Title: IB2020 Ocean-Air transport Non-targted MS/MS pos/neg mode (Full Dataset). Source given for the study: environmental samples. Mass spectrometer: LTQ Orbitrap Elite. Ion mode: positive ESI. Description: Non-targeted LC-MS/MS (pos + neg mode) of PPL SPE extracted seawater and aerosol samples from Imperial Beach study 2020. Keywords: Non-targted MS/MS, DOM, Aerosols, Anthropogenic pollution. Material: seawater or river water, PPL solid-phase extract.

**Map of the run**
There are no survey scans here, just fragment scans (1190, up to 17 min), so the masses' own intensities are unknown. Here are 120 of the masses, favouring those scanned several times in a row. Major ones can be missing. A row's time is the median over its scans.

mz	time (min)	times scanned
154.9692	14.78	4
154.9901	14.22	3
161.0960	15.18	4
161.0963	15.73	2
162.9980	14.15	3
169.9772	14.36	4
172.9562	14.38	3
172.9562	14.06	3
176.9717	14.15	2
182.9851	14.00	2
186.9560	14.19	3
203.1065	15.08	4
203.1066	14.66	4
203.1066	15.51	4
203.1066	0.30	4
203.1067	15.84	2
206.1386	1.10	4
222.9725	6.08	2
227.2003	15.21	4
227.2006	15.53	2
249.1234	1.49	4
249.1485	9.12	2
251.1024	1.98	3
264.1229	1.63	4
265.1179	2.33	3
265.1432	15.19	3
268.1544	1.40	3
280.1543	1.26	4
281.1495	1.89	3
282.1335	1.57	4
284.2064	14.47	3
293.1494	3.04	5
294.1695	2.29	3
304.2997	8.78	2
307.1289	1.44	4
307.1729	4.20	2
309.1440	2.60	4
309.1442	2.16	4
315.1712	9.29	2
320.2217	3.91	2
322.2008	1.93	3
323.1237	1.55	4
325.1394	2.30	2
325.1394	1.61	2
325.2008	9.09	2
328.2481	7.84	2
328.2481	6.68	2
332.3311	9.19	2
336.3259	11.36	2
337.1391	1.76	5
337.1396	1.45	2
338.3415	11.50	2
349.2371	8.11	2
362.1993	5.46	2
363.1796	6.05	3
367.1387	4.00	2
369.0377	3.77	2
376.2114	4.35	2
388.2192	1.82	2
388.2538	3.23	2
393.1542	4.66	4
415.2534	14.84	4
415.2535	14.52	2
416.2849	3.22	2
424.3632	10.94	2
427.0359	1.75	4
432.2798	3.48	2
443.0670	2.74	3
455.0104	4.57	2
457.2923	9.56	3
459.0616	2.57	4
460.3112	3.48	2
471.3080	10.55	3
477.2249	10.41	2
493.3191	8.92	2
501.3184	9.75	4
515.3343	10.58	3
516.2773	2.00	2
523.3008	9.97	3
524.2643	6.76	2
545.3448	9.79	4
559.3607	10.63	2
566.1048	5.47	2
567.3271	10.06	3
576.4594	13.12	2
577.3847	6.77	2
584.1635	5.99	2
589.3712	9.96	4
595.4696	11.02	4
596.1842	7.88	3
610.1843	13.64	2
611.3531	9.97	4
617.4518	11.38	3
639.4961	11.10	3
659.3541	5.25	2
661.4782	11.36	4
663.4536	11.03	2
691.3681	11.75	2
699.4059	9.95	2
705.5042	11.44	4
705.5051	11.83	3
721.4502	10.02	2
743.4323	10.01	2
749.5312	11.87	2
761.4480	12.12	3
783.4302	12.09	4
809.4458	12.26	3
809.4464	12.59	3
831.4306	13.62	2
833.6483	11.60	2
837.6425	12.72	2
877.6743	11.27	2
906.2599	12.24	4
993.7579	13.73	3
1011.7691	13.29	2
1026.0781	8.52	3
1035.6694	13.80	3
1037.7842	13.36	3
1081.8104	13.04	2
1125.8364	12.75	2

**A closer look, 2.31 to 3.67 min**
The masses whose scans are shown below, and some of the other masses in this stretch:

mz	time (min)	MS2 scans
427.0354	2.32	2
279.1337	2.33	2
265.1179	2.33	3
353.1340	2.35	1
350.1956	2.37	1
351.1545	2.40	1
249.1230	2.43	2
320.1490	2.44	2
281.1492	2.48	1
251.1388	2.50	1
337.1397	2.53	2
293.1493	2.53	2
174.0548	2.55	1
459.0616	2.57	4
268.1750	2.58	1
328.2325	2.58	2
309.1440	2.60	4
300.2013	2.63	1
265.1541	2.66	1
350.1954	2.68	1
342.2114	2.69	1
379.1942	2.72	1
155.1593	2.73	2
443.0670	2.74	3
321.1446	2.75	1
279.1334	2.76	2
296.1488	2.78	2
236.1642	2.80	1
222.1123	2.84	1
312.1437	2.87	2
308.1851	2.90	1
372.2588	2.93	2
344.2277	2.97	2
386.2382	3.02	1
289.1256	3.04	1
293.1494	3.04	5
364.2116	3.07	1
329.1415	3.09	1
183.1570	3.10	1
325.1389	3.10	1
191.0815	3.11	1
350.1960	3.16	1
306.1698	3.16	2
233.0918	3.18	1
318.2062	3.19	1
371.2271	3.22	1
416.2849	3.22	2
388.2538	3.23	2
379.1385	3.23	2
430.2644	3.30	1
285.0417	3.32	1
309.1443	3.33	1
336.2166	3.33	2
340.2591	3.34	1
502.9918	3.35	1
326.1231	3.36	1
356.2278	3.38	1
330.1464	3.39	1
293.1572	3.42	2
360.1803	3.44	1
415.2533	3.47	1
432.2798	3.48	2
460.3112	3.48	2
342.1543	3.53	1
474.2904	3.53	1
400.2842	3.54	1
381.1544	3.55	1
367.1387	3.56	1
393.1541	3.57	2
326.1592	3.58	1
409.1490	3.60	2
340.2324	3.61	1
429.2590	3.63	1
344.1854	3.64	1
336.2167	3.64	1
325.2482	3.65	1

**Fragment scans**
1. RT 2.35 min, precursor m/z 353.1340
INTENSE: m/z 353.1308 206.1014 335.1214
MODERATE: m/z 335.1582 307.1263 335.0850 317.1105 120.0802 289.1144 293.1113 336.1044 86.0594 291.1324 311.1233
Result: Ion formula probably C16H21N2O7+. Estimated probability 0.60.
Peaks:
86.0594 C4H8NO+
120.0802 C8H10N+
206.1014 C8H16NO5+
291.1324 C15H19N2O4+ (CH2O3 lost)
293.1113 C14H17N2O5+ (C2H4O2 lost)
307.1263 C15H19N2O5+ (CH2O2 lost)
311.1233 C14H19N2O6+ (C2H2O lost)
317.1105 C16H17N2O5+ (2 H2O lost)
335.1214 C16H19N2O6+ (H2O lost)
353.1308 C16H21N2O7+ precursor

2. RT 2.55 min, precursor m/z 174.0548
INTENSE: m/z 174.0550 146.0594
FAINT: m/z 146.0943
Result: Likely formula C10H7NO2 ([M+H]+, ion C10H8NO2+). Estimated probability 0.92.
Candidates for C10H7NO2 [M+H]+, with the chance of each:
8-hydroxyisoquinoline-5-carbaldehyde, O=Cc1ccc(O)c2cnccc12, p=0.08
2-quinolinecarboxylic acid, O=C(O)c1ccc2ccccc2n1, p=0.05
N-Phenylmaleimide, O=C1C=CC(=O)N1c1ccccc1, p=0.04
other, p=0.83
Peaks:
146.0594 C9H8NO+ (CO lost)
174.0550 C10H8NO2+ precursor

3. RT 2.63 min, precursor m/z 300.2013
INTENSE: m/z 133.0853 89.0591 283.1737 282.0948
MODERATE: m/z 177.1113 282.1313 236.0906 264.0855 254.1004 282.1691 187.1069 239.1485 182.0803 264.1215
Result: Ion formula C12H30NO7+; adduct and structure open. This ion alone may not settle the call. Estimated probability 0.92.
Peaks:
89.0591 C4H9O2+
133.0853 C6H13O3+
239.1485 C10H23O6+ (C2H7NO lost)
283.1737 C12H27O7+ (NH3 lost)

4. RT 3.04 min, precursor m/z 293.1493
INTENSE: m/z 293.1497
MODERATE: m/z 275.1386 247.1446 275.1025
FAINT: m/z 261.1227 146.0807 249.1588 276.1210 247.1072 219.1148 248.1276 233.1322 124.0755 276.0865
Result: Ion formula C15H21N2O4+; adduct and structure open. A better scan would help confirm this. Estimated probability 0.94.
Candidates for C15H20N2O4 [M+H]+, with the chance of each:
Bripiodionen, CC(C)C1OC(=C2C(=O)C(CC(N)=O)N=C2O)C=CC1C, p=0.10
Epiderstatin, CC1CC(C)C(O)=NC1=CC(=O)CC1CC(=O)N=C(O)C1, p=0.07
other, p=0.83
Peaks:
124.0755 C7H10NO+
146.0807 C6H12NO3+
247.1072 C13H15N2O3+ (C2H6O lost)
248.1276 C14H18NO3+ (CH3NO lost)
249.1588 C14H21N2O2+ (CO2 lost)
261.1227 C14H17N2O3+ (CH4O lost)
275.1386 C15H19N2O3+ (H2O lost)
276.1210 C15H18NO4+ (NH3 lost)
293.1497 C15H21N2O4+ precursor

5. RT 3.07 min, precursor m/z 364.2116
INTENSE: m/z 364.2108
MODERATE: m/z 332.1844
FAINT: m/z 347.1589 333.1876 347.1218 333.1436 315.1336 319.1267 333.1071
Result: Ion formula probably C20H30NO5+. Estimated probability 0.68.
Peaks:
332.1844 C19H26NO4+ (CH4O lost)
364.2108 C20H30NO5+ precursor

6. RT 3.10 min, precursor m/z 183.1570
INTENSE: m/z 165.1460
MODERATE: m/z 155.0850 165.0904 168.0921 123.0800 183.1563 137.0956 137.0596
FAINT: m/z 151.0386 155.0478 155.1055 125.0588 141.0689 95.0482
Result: Losses from the precursor: H2O to 165.1460.

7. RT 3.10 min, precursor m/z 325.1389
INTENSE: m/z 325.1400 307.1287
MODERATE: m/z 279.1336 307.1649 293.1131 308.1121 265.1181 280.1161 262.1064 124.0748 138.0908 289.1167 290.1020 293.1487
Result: Likely formula C15H20N2O6 ([M+H]+, ion C15H21N2O6+).

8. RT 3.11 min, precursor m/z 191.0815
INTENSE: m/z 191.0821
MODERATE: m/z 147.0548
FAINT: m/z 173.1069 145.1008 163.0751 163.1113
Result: Ranked ion formulas (unconfirmed): C10H11N2O2+ 0.63. Top candidate: [M+H]+ of C10H10N2O2.

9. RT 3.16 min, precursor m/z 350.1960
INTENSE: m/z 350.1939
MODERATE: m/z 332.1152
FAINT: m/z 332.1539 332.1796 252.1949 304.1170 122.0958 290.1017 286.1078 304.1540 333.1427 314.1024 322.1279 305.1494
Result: Losses from the precursor: C2H6O to 304.1540. Low-mass fragments fit 122.0958 C8H12N+.

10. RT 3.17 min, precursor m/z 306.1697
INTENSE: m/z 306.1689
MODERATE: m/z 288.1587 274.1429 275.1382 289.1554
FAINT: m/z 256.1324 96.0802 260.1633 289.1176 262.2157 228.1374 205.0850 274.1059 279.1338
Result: Likely formula C17H23NO4 ([M+H]+, ion C17H24NO4+). Estimated probability 0.87.
Candidates for C17H23NO4 [M+H]+, with the chance of each:
COC1CC=C2CCN3CCCC4(O)COC(=O)C=C4C23C1, p=0.22
COC1CC=C2CCN3CCCC4(CO)OC(=O)C=C4C23C1, p=0.08
other, p=0.70
Peaks:
96.0802 C6H10N+
205.0850 C12H13O3+
228.1374 C15H18NO+ (C2H6O3 lost)
256.1324 C16H18NO2+
260.1633 C16H22NO2+ (CH2O2 lost)
274.1429 C16H20NO3+ (CH4O lost)
288.1587 C17H22NO3+ (H2O lost)
306.1689 C17H24NO4+ precursor

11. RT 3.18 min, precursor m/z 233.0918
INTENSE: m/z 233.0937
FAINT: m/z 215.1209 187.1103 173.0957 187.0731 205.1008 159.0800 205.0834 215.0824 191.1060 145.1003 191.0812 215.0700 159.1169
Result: Losses from the precursor: C2H2O to 191.0812. Low-mass fragments fit 145.1003 C11H13+.

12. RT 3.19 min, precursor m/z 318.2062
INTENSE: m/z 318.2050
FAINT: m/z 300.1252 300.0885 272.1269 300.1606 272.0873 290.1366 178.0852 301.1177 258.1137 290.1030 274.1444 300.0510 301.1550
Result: Ion formula probably C19H28NO3+. This ion alone may not settle the call.

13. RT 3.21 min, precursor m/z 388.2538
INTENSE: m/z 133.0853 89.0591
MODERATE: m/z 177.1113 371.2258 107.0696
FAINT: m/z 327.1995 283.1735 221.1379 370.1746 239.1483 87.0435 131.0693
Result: Likely Octaethylene glycol, OCCOCCOCCOCCOCCOCCOCCOCCO (C16H34O9, [M+NH4]+). Estimated probability 0.89.
Candidates for C16H34O9 [M+NH4]+, with the chance of each:
Octaethylene glycol, OCCOCCOCCOCCOCCOCCOCCOCCO, p=0.89
other, p=0.11
Peaks:
89.0591 C4H9O2+ (piece *CCOCCO)
107.0696 C4H11O3+ (piece *OCCOCCO)
133.0853 C6H13O3+ (piece *CCOCCOCCO)
177.1113 C8H17O4+ (piece *CCOCCOCCOCCO)
371.2258 C16H35O9+ (NH3 lost)

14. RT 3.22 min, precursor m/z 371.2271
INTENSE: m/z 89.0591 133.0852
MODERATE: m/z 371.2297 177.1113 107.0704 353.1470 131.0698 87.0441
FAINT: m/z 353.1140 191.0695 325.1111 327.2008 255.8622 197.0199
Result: [M+H]+ of C16H34O9; best candidate, uncertain: Octaethylene glycol, OCCOCCOCCOCCOCCOCCOCCOCCO. Estimated probability 0.56.
Candidates for C16H34O9 [M+H]+, with the chance of each:
Octaethylene glycol, OCCOCCOCCOCCOCCOCCOCCOCCO, p=0.56
other, p=0.44
Peaks:
87.0441 C4H7O2+
89.0591 C4H9O2+
107.0704 C4H11O3+
131.0698 C6H11O3+
133.0852 C6H13O3+
177.1113 C8H17O4+
191.0695 C11H11O3+
371.2297 C16H35O9+ precursor

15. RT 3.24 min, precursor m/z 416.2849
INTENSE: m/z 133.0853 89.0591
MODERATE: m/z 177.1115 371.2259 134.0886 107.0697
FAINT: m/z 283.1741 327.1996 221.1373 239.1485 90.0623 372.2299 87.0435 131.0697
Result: Likely formula C18H38O9 ([M+NH4]+, ion C18H42NO9+). Estimated probability 0.84. Class: Organooxygen compounds.
Candidates for C18H38O9 [M+NH4]+, with the chance of each:
3,6,9,12,15,18,21,24-octaoxahexacosan-1-ol, CCOCCOCCOCCOCCOCCOCCOCCOCCO, p=0.41
other, p=0.59
Peaks:
89.0591 C4H9O2+
107.0697 C4H11O3+
133.0853 C6H13O3+
177.1115 C8H17O4+
283.1741 C12H27O7+
327.1996 C14H31O8+ (C4H11NO lost)
371.2259 C16H35O9+ (C2H7N lost)

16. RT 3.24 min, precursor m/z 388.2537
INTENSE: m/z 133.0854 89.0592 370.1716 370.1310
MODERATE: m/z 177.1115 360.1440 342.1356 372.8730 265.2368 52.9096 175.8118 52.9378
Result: Likely Octaethylene glycol, OCCOCCOCCOCCOCCOCCOCCOCCO (C16H34O9, [M+NH4]+). Estimated probability 0.82. Class: Organooxygen compounds. A better scan would help confirm this.
Candidates for C16H34O9 [M+NH4]+, with the chance of each:
Octaethylene glycol, OCCOCCOCCOCCOCCOCCOCCOCCO, p=0.82
other, p=0.18
Peaks:
89.0592 C4H9O2+ (piece *CCOCCO)
133.0854 C6H13O3+ (piece *CCOCCOCCO)
177.1115 C8H17O4+ (piece *CCOCCOCCOCCO)

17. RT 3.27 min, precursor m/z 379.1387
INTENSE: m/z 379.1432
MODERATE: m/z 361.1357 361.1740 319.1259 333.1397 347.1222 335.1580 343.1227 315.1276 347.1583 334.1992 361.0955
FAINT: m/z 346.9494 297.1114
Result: No confident match or formula.

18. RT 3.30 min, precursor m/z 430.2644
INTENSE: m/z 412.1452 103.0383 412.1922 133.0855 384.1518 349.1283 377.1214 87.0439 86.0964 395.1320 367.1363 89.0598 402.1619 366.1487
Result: Ion formula probably C18H40NO10+. A better scan would help confirm this.

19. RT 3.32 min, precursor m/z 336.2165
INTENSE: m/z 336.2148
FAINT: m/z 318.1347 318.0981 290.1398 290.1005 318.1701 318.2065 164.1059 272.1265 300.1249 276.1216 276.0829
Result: Probably not a sample metabolite as such: calcium adduct ion, CaC13H34N3O4+. Estimated probability 0.58.

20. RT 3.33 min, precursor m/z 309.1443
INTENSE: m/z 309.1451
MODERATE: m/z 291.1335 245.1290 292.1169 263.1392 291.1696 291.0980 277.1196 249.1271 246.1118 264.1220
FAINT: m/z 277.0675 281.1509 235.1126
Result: Losses from the precursor: NH3 to 292.1169, H2O to 291.1335, CH3NO to 264.1220.

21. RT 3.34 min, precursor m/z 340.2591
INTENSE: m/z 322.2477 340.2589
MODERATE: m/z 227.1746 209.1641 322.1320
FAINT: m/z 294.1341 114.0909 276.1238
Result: Likely O=C1CCCCCNC(=O)CCCCCNC(=O)CCCCCN1 (C18H33N3O3, [M+H]+). Estimated probability 0.74.
Candidates for C18H33N3O3 [M+H]+, with the chance of each:
O=C1CCCCCNC(=O)CCCCCNC(=O)CCCCCN1, p=0.74
other, p=0.26
Peaks:
209.1641 C12H21N2O+
227.1746 C12H23N2O2+
322.2477 C18H32N3O2+ (H2O lost)
340.2589 C18H34N3O3+ precursor

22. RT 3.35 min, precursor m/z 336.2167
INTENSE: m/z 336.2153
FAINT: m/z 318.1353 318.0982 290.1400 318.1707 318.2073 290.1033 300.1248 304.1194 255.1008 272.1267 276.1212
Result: Probably not a sample metabolite as such: calcium adduct ion, CaC13H34N3O4+. Estimated probability 0.58.

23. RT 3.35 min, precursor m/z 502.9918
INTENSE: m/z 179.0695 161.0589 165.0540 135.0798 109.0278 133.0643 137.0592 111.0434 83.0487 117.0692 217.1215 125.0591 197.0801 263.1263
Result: Low-mass fragments fit 137.0592 C8H9O2+, 135.0798 C9H11O+, 125.0591 C7H9O2+, 117.0692 C9H9+, 111.0434 C6H7O2+, 109.0278 C6H5O2+, 83.0487 C5H7O+.

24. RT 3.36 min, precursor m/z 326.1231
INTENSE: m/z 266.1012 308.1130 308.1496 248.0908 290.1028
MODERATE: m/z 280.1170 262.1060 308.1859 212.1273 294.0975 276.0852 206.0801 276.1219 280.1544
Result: [M+H]+ of C15H19NO7; a weak lead is O=C(O)CCCC(NC(Cc1ccc(O)cc1)C(=O)O)C(=O)O or something close to it. Estimated probability 0.53.
Candidates for C15H19NO7 [M+H]+, with the chance of each:
O=C(O)CCCC(NC(Cc1ccc(O)cc1)C(=O)O)C(=O)O, p=0.26
CC(=O)OC(C)C(NC(Cc1ccc(O)cc1)C(=O)O)C(=O)O, p=0.18
other, p=0.56
Peaks:
206.0801 C11H12NO3+
212.1273 C11H18NO3+
248.0908 C13H14NO4+ (C2H6O3 lost)
262.1060 C14H16NO4+ (CH2O2 + H2O lost)
266.1012 C13H16NO5+ (C2H4O2 lost)
276.0852 C14H14NO5+
280.1170 C14H18NO5+ (CH2O2 lost)

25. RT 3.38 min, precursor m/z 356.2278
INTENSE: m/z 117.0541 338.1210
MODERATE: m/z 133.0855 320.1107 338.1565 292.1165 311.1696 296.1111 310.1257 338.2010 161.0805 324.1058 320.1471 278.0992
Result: Losses from the precursor: C2H7N to 311.1696. Low-mass fragments fit 133.0855 C6H13O3+, 117.0541 C5H9O3+. Often a marker: 133.0855 (polyethylene glycol unit); isomers are possible.

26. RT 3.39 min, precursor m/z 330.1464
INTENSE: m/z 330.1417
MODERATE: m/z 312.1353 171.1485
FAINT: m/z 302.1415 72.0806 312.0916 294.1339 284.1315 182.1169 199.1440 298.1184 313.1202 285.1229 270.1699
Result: Losses from the precursor: H2O to 312.1353, CH4O to 298.1184, CH3NO to 285.1229. Low-mass fragments fit 171.1485 C9H19N2O+, 72.0806 C4H10N+.

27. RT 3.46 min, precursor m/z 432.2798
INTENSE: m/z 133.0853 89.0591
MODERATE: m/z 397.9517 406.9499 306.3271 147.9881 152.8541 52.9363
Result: Ion formula probably C18H42NO10+. Estimated probability 0.86.
Peaks:
89.0591 C4H9O2+
133.0853 C6H13O3+

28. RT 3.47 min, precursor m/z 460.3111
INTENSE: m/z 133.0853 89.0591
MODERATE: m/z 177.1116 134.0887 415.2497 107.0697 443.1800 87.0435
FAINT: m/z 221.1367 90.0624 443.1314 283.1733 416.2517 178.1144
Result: [M+NH4]+ of C20H42O10; best candidate, uncertain: PEG-10EO, CCOCCOCCOCCOCCOCCOCCOCCOCCOCCO. Estimated probability 0.53. Class: Organooxygen compounds.
Candidates for C20H42O10 [M+NH4]+, with the chance of each:
PEG-10EO, CCOCCOCCOCCOCCOCCOCCOCCOCCOCCO, p=0.53
other, p=0.47
Peaks:
87.0435 C4H7O2+
89.0591 C4H9O2+
107.0697 C4H11O3+
133.0853 C6H13O3+
177.1116 C8H17O4+
221.1367 C10H21O5+

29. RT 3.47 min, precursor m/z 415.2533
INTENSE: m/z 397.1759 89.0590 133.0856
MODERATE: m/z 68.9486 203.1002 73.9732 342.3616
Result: Ion formula C18H39O10+; adduct and structure open.

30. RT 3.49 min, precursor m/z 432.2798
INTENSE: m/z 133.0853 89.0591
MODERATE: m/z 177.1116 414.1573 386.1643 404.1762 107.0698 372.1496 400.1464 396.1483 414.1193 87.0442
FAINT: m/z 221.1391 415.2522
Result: Likely Nonaethylene glycol, OCCOCCOCCOCCOCCOCCOCCOCCOCCO (C18H38O10, [M+NH4]+). Estimated probability 0.83. Class: Organooxygen compounds.
Candidates for C18H38O10 [M+NH4]+, with the chance of each:
Nonaethylene glycol, OCCOCCOCCOCCOCCOCCOCCOCCOCCO, p=0.83
other, p=0.17
Peaks:
87.0442 C4H7O2+
89.0591 C4H9O2+ (piece *CCOCCO)
107.0698 C4H11O3+ (piece *OCCOCCO)
133.0853 C6H13O3+ (piece *CCOCCOCCO)
177.1116 C8H17O4+ (piece *CCOCCOCCOCCO)
415.2522 C18H39O10+ (NH3 lost)

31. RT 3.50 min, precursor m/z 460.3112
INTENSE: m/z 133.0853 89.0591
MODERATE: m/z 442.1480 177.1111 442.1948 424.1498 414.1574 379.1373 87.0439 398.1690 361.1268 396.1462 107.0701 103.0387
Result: Ion formula probably C20H46NO10+. Estimated probability 0.61.
Candidates for C20H42O10 [M+NH4]+, with the chance of each:
OCCOCCOCCOCCOCCCCOCCOCCOCCOCCO, p=0.32
other, p=0.68
Peaks:
87.0439 C4H7O2+
89.0591 C4H9O2+
103.0387 C4H7O3+
107.0701 C4H11O3+
133.0853 C6H13O3+
177.1111 C8H17O4+

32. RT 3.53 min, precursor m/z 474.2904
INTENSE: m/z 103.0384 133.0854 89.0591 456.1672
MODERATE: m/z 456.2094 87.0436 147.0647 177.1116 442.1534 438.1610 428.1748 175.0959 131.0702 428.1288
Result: Likely formula C20H40O11 ([M+NH4]+, ion C20H44NO11+). A better scan would help confirm this. Estimated probability 0.89.
Candidates for C20H40O11 [M+NH4]+, with the chance of each:
CCOC(=O)COCCOCCOCCOCCOCCOCCOCCOCCO (in silico), p=0.09
COC(=O)CCOCCOCCOCCOCCOCCOCCOCCOCCO, p=0.03
other, p=0.88
Peaks:
87.0436 C4H7O2+
89.0591 C4H9O2+
103.0384 C4H7O3+
131.0702 C6H11O3+
133.0854 C6H13O3+
147.0647 C6H11O4+
175.0959 C8H15O4+
177.1116 C8H17O4+

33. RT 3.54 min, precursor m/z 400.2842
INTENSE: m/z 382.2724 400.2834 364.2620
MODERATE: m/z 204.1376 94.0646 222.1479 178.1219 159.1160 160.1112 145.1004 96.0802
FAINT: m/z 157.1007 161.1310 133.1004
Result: Likely formula C25H37NO3 ([M+H]+, ion C25H38NO3+). Estimated probability 0.84.
Peaks:
94.0646 C6H8N+
96.0802 C6H10N+
145.1004 C11H13+
159.1160 C12H15+
160.1112 C11H14N+
178.1219 C11H16NO+
204.1376 C13H18NO+
222.1479 C13H20NO2+
364.2620 C25H34NO+ (2 H2O lost)
382.2724 C25H36NO2+ (H2O lost)
400.2834 C25H38NO3+ precursor

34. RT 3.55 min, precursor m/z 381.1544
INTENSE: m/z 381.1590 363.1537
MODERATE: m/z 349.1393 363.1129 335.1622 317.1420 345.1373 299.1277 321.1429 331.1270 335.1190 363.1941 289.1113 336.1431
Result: Ion formula C19H25O8+; adduct and structure open. A better scan would help confirm this.

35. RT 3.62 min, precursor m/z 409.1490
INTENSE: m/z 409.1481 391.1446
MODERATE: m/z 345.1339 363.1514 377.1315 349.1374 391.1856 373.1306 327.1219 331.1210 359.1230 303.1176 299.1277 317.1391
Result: Ion formula C20H25O9+; adduct and structure open. A better scan would help confirm this.

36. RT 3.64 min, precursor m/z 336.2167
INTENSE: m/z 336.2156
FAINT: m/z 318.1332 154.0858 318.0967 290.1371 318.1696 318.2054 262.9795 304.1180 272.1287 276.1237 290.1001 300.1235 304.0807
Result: Probably not a sample metabolite as such: calcium adduct ion, CaC13H34N3O4+. Estimated probability 0.58.

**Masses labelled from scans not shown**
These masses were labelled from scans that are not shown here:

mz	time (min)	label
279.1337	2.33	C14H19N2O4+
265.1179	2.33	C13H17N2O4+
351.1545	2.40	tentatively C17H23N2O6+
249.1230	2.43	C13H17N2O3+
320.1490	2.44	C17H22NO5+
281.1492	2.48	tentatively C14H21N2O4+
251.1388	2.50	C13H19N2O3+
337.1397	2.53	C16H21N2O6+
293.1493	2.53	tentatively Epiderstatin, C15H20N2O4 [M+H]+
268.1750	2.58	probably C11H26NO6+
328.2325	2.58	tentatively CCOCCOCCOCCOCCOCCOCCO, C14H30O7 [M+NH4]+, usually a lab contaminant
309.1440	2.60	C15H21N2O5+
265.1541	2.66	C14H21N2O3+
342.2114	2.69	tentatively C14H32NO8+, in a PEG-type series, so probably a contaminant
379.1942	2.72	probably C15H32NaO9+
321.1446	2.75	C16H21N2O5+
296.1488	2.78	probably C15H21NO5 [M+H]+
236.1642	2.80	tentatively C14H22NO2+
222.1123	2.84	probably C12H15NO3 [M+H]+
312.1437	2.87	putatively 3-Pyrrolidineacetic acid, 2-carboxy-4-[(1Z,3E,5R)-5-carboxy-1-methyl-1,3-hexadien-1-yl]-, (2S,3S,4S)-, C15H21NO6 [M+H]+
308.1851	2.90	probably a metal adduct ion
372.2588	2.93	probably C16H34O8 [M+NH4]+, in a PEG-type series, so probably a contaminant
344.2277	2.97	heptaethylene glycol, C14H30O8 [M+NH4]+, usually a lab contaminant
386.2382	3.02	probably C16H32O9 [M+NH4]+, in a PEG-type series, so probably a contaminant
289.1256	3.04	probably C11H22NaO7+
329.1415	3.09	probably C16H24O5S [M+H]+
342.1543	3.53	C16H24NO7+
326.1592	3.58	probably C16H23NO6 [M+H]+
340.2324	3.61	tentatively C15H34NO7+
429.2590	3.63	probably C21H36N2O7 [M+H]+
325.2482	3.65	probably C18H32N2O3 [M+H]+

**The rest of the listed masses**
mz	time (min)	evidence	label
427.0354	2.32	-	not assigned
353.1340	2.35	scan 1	tentatively C16H21N2O7+
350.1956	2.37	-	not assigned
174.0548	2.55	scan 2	probably C10H7NO2 [M+H]+
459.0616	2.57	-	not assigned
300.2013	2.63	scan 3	probably C12H30NO7+, in a PEG-type series, so probably a contaminant
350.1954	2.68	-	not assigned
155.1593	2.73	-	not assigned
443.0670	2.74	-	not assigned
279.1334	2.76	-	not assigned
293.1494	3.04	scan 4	probably C15H21N2O4+
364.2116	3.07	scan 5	tentatively C20H30NO5+
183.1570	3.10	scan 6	not assigned
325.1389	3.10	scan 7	probably C15H20N2O6 [M+H]+
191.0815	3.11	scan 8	not assigned
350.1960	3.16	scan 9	not assigned
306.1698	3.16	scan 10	probably C17H23NO4 [M+H]+
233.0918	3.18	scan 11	not assigned
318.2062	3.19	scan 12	tentatively C19H28NO3+
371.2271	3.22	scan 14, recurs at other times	tentatively Octaethylene glycol, C16H34O9 [M+H]+, usually a lab contaminant (perhaps background, or a peak's tail)
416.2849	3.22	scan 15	probably C18H38O9 [M+NH4]+, in a PEG-type series, so probably a contaminant
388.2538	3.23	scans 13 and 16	likely Octaethylene glycol, C16H34O9 [M+NH4]+, usually a lab contaminant
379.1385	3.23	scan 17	not assigned
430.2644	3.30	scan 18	tentatively C18H40NO10+, in a PEG-type series, so probably a contaminant
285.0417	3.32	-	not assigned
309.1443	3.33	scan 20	not assigned
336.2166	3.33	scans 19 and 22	probably a calcium adduct ion
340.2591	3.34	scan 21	likely O=C1CCCCCNC(=O)CCCCCNC(=O)CCCCCN1, C18H33N3O3 [M+H]+, usually a lab contaminant
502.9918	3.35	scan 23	not assigned
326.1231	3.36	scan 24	tentatively O=C(O)CCCC(NC(Cc1ccc(O)cc1)C(=O)O)C(=O)O or an isomer, C15H19NO7 [M+H]+
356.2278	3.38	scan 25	not assigned
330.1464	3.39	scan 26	not assigned
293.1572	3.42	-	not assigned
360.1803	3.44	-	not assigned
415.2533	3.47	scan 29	probably C18H39O10+
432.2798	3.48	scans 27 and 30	likely Nonaethylene glycol, C18H38O10 [M+NH4]+, usually a lab contaminant
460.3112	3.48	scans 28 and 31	tentatively PEG-10EO, C20H42O10 [M+NH4]+, usually a lab contaminant
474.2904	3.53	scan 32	probably C20H40O11 [M+NH4]+, in a PEG-type series, so probably a contaminant
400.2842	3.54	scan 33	probably C25H37NO3 [M+H]+
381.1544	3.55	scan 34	probably C19H25O8+
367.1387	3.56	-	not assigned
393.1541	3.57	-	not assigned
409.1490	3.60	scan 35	probably C20H25O9+
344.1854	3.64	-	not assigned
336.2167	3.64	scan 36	probably a calcium adduct ion